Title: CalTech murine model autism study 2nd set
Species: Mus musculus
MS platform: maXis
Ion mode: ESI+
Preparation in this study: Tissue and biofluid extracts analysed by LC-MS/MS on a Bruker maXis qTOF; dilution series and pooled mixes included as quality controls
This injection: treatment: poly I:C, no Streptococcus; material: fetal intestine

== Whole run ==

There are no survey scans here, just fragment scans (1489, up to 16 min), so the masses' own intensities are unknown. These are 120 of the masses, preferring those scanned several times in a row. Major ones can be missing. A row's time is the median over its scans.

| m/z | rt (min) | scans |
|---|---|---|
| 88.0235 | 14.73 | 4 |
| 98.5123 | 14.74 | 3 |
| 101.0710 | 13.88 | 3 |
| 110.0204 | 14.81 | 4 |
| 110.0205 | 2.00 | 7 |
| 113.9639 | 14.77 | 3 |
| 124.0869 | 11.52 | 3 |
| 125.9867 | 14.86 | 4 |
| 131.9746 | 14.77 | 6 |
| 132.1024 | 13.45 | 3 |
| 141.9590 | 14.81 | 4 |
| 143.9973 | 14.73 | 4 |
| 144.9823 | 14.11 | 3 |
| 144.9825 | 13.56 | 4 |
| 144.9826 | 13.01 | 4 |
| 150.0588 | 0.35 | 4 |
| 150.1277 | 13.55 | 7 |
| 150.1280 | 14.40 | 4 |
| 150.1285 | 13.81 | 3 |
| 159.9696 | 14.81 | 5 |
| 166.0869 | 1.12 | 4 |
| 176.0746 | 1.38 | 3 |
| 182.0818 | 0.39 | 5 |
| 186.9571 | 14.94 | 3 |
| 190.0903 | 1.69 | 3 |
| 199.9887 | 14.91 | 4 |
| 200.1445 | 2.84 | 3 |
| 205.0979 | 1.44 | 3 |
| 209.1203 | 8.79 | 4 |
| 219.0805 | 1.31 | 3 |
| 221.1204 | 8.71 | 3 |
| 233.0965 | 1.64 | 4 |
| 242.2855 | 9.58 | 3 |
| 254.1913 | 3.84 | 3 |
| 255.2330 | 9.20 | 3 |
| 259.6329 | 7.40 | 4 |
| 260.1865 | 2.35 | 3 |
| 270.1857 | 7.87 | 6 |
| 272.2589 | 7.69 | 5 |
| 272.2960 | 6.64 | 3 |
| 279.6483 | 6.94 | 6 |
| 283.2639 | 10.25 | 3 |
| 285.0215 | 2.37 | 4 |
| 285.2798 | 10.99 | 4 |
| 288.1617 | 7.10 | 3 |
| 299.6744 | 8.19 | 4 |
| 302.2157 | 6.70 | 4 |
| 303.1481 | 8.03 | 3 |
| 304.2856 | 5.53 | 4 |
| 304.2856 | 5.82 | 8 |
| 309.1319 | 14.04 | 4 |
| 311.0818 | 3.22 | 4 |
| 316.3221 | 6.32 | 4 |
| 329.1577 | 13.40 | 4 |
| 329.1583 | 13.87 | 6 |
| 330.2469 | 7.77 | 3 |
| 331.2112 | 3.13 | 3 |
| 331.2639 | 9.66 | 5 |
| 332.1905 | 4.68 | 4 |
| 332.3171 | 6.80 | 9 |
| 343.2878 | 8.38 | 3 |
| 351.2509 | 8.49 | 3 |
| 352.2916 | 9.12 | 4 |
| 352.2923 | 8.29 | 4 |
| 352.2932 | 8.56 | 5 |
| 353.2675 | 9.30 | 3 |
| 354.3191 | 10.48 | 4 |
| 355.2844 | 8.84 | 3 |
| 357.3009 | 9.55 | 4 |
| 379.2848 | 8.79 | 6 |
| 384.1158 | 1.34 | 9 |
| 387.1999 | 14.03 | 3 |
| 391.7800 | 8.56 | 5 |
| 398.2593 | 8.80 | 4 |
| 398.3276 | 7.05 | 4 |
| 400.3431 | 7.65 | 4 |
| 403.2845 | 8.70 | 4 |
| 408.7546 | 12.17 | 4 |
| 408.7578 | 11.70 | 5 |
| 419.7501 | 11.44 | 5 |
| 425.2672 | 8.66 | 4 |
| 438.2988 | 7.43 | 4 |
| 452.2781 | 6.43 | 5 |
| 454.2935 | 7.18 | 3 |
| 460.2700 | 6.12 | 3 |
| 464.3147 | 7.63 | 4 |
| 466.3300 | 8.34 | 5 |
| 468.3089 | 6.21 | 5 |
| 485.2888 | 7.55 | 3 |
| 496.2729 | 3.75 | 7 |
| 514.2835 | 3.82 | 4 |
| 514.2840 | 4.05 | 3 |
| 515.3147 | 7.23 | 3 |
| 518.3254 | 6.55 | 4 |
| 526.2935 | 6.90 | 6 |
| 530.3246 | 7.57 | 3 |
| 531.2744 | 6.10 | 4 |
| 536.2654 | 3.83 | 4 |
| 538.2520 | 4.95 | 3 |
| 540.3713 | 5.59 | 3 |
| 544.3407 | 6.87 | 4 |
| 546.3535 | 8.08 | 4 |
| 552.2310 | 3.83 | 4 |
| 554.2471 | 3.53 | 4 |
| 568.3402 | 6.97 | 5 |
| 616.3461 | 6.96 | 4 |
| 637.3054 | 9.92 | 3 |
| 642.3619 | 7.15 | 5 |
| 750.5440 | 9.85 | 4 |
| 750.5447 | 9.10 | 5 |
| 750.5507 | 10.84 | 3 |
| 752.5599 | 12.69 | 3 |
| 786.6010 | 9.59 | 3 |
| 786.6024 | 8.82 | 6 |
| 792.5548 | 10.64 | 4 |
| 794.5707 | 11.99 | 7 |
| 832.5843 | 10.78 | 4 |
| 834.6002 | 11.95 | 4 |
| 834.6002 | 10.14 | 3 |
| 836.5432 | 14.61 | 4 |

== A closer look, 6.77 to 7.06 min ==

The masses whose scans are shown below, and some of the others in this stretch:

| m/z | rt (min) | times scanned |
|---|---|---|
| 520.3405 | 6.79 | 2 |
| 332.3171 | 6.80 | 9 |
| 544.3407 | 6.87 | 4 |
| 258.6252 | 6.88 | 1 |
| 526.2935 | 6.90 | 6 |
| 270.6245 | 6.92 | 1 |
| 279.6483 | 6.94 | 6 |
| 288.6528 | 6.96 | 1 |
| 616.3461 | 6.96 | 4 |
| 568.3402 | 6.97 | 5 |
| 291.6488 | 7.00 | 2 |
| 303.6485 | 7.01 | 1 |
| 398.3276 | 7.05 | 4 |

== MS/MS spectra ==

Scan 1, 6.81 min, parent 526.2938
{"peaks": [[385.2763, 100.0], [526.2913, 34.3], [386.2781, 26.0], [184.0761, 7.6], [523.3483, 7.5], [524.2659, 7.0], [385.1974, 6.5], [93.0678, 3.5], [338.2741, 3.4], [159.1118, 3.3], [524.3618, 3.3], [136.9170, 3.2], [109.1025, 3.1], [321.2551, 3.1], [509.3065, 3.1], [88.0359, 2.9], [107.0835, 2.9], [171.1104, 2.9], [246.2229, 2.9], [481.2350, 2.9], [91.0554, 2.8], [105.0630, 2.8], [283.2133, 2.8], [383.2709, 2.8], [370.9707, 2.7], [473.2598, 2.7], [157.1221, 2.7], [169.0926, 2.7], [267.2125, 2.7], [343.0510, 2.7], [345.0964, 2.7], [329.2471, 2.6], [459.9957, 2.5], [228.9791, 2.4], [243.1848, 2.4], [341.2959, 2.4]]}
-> Composition C27H45NO7P+; not identified further. Estimated probability 0.98. Class: Glycerophospholipids.
Peak formulas, by exact mass: 526.2913 C27H45NO7P+ precursor | 385.2763 C25H37O3+ loss of C2H8NO4P | 184.0761 C12H10NO+

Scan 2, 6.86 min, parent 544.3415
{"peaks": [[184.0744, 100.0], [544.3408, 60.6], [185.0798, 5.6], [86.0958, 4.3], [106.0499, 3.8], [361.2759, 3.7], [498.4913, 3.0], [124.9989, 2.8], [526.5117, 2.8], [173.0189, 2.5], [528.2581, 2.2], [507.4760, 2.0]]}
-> A weak lead: LPC 20:4, C28H50NO7P, [M+H]+. A better scan would help confirm this. Estimated probability 0.66.
Peak formulas, by exact mass: 184.0744 C5H15NO4P+ | 86.0958 C5H12N+

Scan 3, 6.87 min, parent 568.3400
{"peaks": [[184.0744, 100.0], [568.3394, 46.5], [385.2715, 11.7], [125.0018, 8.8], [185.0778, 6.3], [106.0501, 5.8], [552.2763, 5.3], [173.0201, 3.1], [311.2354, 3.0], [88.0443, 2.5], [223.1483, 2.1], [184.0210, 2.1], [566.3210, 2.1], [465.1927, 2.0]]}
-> Ion C30H51NO7P+, likely [M+H]+ of C30H50NO7P; structure open. Estimated probability 0.85. Class: Glycerophospholipids.
Peak formulas, by exact mass: 568.3394 C30H51NO7P+ precursor | 385.2715 C18H42O6P+ loss of C12H9NO | 184.0744 C5H15NO4P+ | 106.0501 C3H8NO3+

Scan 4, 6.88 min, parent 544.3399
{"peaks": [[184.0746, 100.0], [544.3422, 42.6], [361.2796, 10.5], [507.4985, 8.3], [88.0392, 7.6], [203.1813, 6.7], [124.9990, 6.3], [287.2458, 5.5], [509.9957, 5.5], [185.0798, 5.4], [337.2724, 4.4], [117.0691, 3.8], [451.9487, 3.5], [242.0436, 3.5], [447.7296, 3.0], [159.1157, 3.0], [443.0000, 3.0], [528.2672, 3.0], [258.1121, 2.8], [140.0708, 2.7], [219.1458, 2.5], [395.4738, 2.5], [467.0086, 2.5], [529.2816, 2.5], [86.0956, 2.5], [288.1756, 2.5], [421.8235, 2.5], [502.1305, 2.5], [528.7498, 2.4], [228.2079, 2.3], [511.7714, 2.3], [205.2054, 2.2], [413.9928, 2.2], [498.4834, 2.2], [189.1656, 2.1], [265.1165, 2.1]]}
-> Ion C28H51NO7P+, likely [M+H]+ of C28H50NO7P; structure open. Estimated probability 0.85. Class: Glycerophospholipids.
Peak formulas, by exact mass: 544.3422 C28H51NO7P+ precursor | 184.0746 C5H15NO4P+ | 88.0392 C3H6NO2+

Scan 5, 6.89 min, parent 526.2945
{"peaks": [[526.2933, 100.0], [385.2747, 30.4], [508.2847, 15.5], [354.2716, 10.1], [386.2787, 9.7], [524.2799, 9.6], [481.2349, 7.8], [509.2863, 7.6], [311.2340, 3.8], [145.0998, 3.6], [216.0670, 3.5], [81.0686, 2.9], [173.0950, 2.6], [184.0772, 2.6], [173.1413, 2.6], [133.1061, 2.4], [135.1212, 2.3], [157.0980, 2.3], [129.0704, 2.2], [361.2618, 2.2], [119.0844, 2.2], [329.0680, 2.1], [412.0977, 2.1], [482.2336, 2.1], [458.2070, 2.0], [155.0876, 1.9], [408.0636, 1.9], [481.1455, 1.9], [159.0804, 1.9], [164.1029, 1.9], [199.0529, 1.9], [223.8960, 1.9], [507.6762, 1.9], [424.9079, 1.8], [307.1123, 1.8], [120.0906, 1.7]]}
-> Tentative composition C27H45NO7P+. Estimated probability 0.76. Class: Glycerophospholipids.
Peak formulas, by exact mass: 526.2933 C27H45NO7P+ precursor | 508.2847 C27H43NO6P+ loss of H2O | 481.2349 C25H38O7P+ loss of C2H7N | 385.2747 C25H37O3+ loss of C2H8NO4P | 311.2340 C15H36O4P+ | 216.0670 C12H10NO3+ | 199.0529 C9H12O3P+ | 159.0804 C11H11O+ | 129.0704 C10H9+

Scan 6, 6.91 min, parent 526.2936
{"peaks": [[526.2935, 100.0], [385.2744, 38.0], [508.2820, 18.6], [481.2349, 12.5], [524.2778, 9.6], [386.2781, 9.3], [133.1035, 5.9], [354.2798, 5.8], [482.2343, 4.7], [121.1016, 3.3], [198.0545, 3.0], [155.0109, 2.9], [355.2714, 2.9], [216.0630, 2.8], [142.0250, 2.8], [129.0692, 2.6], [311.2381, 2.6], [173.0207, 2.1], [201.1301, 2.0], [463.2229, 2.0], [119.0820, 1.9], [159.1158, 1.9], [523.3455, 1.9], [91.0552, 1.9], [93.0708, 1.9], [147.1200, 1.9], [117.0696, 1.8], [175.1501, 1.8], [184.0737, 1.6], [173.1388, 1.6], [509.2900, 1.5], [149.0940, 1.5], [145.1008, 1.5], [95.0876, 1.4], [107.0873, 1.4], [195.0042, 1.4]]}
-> Lipid: LPE 22:6 (C27H44NO7P, [M+H]+).
Peak formulas, by exact mass: 526.2935 C27H45NO7P+ precursor | 508.2820 C27H43NO6P+ loss of H2O | 481.2349 C25H38O7P+ loss of C2H7N | 385.2744 C25H37O3+ loss of C2H8NO4P | 354.2798 C24H36NO+ loss of C3H9O6P | 311.2381 C22H31O+ | 216.0630 C5H15NO6P+ | 198.0545 C12H8NO2+ | 173.0207 C3H10O6P+ | 155.0109 C3H8O5P+ | 129.0692 C10H9+ | 121.1016 C9H13+ | 117.0696 C9H9+ | 93.0708 C7H9+ | 91.0552 C7H7+

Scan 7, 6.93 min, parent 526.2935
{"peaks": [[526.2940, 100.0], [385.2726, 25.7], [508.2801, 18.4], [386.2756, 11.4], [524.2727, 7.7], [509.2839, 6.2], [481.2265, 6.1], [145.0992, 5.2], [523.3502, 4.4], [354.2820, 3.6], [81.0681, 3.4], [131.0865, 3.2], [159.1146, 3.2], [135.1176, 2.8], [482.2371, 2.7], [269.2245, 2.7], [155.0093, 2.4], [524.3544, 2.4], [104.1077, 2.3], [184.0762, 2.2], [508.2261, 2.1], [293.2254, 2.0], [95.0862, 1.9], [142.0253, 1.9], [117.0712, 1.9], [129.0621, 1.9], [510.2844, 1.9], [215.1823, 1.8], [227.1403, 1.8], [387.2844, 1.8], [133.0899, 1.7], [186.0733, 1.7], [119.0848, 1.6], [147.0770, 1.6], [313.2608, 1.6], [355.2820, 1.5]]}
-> Composition C27H45NO7P+; not identified further. A better scan would help confirm this.

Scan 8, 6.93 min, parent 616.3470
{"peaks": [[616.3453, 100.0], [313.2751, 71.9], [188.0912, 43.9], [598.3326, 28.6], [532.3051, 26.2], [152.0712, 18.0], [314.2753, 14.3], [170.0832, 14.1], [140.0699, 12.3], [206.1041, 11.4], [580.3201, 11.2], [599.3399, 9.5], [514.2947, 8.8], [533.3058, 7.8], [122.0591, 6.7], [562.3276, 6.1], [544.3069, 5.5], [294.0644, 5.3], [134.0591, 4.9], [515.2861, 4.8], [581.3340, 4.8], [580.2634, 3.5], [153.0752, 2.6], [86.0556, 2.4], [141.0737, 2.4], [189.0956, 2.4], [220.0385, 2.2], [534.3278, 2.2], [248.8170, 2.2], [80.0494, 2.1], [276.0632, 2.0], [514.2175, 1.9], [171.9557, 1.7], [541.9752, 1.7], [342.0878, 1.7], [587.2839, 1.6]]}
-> Ion C27H55NO12P+, likely [M+H]+ of C27H54NO12P; structure open. Estimated probability 0.84. Class: Glycerophospholipids.
Peak formulas, by exact mass: 616.3453 C27H55NO12P+ precursor | 544.3069 C27H47NO8P+ | 532.3051 C26H47NO8P+ | 514.2947 C26H45NO7P+ | 313.2751 C19H37O3+ | 188.0912 C8H14NO4+ | 152.0712 C8H10NO2+
Chance of each structure for C27H54NO12P [M+H]+: CCCCCCCCCCCCCCCC(=O)OCC(O)COP(=O)(O)OCCNCC1(O)OCC(O)C(O)C1O: 21% | CCCCCCCCCCCCCCCC(=O)OC(CO)COP(=O)(O)OCCNCC1(O)OCC(O)C(O)C1O: 12% | none of these: 67%

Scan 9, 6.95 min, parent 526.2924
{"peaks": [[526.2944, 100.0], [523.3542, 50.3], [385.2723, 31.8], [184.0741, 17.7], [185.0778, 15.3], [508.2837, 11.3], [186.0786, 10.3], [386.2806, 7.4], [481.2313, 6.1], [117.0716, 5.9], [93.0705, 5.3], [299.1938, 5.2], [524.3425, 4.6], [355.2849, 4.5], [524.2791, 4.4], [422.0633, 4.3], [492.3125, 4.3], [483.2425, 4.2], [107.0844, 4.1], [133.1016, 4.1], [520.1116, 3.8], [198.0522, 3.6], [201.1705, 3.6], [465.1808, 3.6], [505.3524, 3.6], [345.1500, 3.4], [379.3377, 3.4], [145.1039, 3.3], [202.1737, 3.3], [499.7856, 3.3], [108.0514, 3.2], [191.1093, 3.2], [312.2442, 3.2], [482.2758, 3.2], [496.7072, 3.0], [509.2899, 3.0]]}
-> Tentative composition C27H45NO7P+.

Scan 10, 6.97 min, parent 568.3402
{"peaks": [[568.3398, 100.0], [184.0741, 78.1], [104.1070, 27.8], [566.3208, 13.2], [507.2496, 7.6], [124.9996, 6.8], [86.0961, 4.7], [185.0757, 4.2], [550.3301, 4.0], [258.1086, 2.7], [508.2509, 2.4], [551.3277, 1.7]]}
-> lysophosphatidylcholine; LPC 22:6; C30H50NO7P; [M+H]+.
Peak formulas, by exact mass: 568.3398 C30H51NO7P+ precursor | 550.3301 C30H49NO6P+ loss of H2O | 184.0741 C5H15NO4P+ | 124.9996 C2H6O4P+ | 104.1070 C5H14NO+ | 86.0961 C5H12N+

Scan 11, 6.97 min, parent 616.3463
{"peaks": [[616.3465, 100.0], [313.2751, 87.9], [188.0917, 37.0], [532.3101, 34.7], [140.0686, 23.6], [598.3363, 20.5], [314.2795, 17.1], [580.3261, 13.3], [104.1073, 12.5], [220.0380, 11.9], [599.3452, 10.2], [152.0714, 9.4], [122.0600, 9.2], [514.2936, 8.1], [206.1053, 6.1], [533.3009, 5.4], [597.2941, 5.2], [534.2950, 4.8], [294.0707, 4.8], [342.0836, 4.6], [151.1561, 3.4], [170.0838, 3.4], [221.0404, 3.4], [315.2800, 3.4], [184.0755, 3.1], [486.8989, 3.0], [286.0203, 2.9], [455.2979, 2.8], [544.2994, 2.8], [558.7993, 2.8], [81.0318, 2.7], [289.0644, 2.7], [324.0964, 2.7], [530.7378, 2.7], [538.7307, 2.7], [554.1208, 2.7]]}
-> Ion C27H55NO12P+, likely [M+H]+ of C27H54NO12P; structure open. Estimated probability 0.83. Class: Glycerophospholipids.
Peak formulas, by exact mass: 616.3465 C27H55NO12P+ precursor | 598.3363 C27H53NO11P+ loss of H2O | 580.3261 C27H51NO10P+ loss of 2 H2O | 514.2936 C26H45NO7P+ | 313.2751 C19H37O3+ | 220.0380 C7H11NO5P+ | 188.0917 C8H14NO4+ | 152.0714 C8H10NO2+ | 122.0600 C7H8NO+ | 104.1073 C5H14NO+
Chance of each structure for C27H54NO12P [M+H]+: CCCCCCCCCCCCCCCC(=O)OCC(O)COP(=O)(O)OCCNCC1(O)OCC(O)C(O)C1O: 21% | CCCCCCCCCCCCCCCC(=O)OC(CO)COP(=O)(O)OCCNCC1(O)OCC(O)C(O)C1O: 12% | none of these: 67%

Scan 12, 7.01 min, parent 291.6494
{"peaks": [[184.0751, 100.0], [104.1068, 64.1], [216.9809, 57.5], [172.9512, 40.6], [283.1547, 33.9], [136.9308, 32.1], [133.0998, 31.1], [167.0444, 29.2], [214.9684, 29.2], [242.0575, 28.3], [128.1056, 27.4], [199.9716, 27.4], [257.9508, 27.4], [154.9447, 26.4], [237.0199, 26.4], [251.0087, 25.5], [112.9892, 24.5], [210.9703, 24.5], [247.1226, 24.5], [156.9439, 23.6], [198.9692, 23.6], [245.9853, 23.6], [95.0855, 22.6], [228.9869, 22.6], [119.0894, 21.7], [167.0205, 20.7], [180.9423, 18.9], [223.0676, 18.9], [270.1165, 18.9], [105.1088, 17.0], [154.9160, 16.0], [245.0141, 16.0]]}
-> No confident match or formula.

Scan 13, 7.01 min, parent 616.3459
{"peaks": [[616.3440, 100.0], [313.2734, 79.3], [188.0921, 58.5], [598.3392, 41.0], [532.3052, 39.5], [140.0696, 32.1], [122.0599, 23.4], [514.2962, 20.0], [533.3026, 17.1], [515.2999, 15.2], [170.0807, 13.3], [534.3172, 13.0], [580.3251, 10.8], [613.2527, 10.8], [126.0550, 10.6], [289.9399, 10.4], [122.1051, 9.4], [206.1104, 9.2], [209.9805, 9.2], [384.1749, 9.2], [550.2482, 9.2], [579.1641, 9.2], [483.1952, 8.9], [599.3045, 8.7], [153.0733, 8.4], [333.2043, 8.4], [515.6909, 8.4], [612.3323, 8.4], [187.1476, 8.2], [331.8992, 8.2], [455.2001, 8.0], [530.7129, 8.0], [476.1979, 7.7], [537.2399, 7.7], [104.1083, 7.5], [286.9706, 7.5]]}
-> Ion C27H55NO12P+, likely [M+H]+ of C27H54NO12P; structure open. A better scan would help confirm this. Estimated probability 0.74.
Peak formulas, by exact mass: 616.3440 C27H55NO12P+ precursor | 580.3251 C27H51NO10P+ loss of 2 H2O | 532.3052 C26H47NO8P+ | 515.2999 C23H48O10P+ loss of C4H7NO2 | 514.2962 C26H45NO7P+ | 313.2734 C19H37O3+ | 209.9805 C4H5NO7P+ | 188.0921 C8H14NO4+ | 187.1476 C14H19+ | 170.0807 C8H12NO3+ | 126.0550 C6H8NO2+ | 122.0599 C7H8NO+

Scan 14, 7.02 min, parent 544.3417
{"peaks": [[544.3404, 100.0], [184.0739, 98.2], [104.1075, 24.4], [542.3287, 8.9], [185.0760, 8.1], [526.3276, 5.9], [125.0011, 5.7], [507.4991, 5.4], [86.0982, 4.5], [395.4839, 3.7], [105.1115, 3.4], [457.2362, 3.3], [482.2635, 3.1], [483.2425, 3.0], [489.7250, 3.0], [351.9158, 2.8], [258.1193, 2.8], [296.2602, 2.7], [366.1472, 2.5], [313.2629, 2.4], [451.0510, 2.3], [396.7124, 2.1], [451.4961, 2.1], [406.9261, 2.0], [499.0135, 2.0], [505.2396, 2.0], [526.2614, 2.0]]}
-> lysophosphatidylcholine; LPC 20:4; C28H50NO7P; [M+H]+.
Peak formulas, by exact mass: 544.3404 C28H51NO7P+ precursor | 184.0739 C5H15NO4P+ | 125.0011 C2H6O4P+ | 104.1075 C5H14NO+

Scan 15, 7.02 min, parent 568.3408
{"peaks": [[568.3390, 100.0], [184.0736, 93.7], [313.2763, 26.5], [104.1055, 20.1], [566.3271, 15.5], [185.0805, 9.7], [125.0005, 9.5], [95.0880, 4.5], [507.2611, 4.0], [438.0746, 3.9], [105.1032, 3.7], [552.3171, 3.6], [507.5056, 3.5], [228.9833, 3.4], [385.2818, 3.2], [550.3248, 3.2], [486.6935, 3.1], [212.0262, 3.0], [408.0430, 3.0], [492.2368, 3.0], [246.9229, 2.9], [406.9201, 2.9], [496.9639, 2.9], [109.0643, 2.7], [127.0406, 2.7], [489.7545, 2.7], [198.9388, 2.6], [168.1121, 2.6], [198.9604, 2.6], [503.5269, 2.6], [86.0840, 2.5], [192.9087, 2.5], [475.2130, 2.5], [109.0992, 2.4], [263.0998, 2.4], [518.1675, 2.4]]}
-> Likely the lipid LPC 22:6 (C30H50NO7P, [M+H]+). Estimated probability 0.76.
Peak formulas, by exact mass: 568.3390 C30H51NO7P+ precursor | 313.2763 C22H35N+• | 185.0805 C9H13O4+ | 184.0736 C5H15NO4P+ | 125.0005 C2H6O4P+

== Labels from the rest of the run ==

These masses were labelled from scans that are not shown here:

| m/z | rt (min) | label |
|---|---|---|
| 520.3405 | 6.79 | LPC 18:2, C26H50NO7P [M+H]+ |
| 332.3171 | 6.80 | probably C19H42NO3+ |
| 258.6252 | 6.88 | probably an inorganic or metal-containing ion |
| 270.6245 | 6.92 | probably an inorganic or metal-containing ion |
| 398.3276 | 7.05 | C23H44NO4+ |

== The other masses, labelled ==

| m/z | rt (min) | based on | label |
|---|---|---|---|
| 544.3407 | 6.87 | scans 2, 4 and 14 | LPC 20:4, C28H50NO7P [M+H]+ |
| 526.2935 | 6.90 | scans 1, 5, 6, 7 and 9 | LPE 22:6, C27H44NO7P [M+H]+ |
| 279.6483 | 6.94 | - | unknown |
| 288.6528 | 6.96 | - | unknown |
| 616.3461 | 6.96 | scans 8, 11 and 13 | probably C27H54NO12P [M+H]+ |
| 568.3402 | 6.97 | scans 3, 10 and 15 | LPC 22:6, C30H50NO7P [M+H]+ |
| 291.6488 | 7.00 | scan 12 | unknown |
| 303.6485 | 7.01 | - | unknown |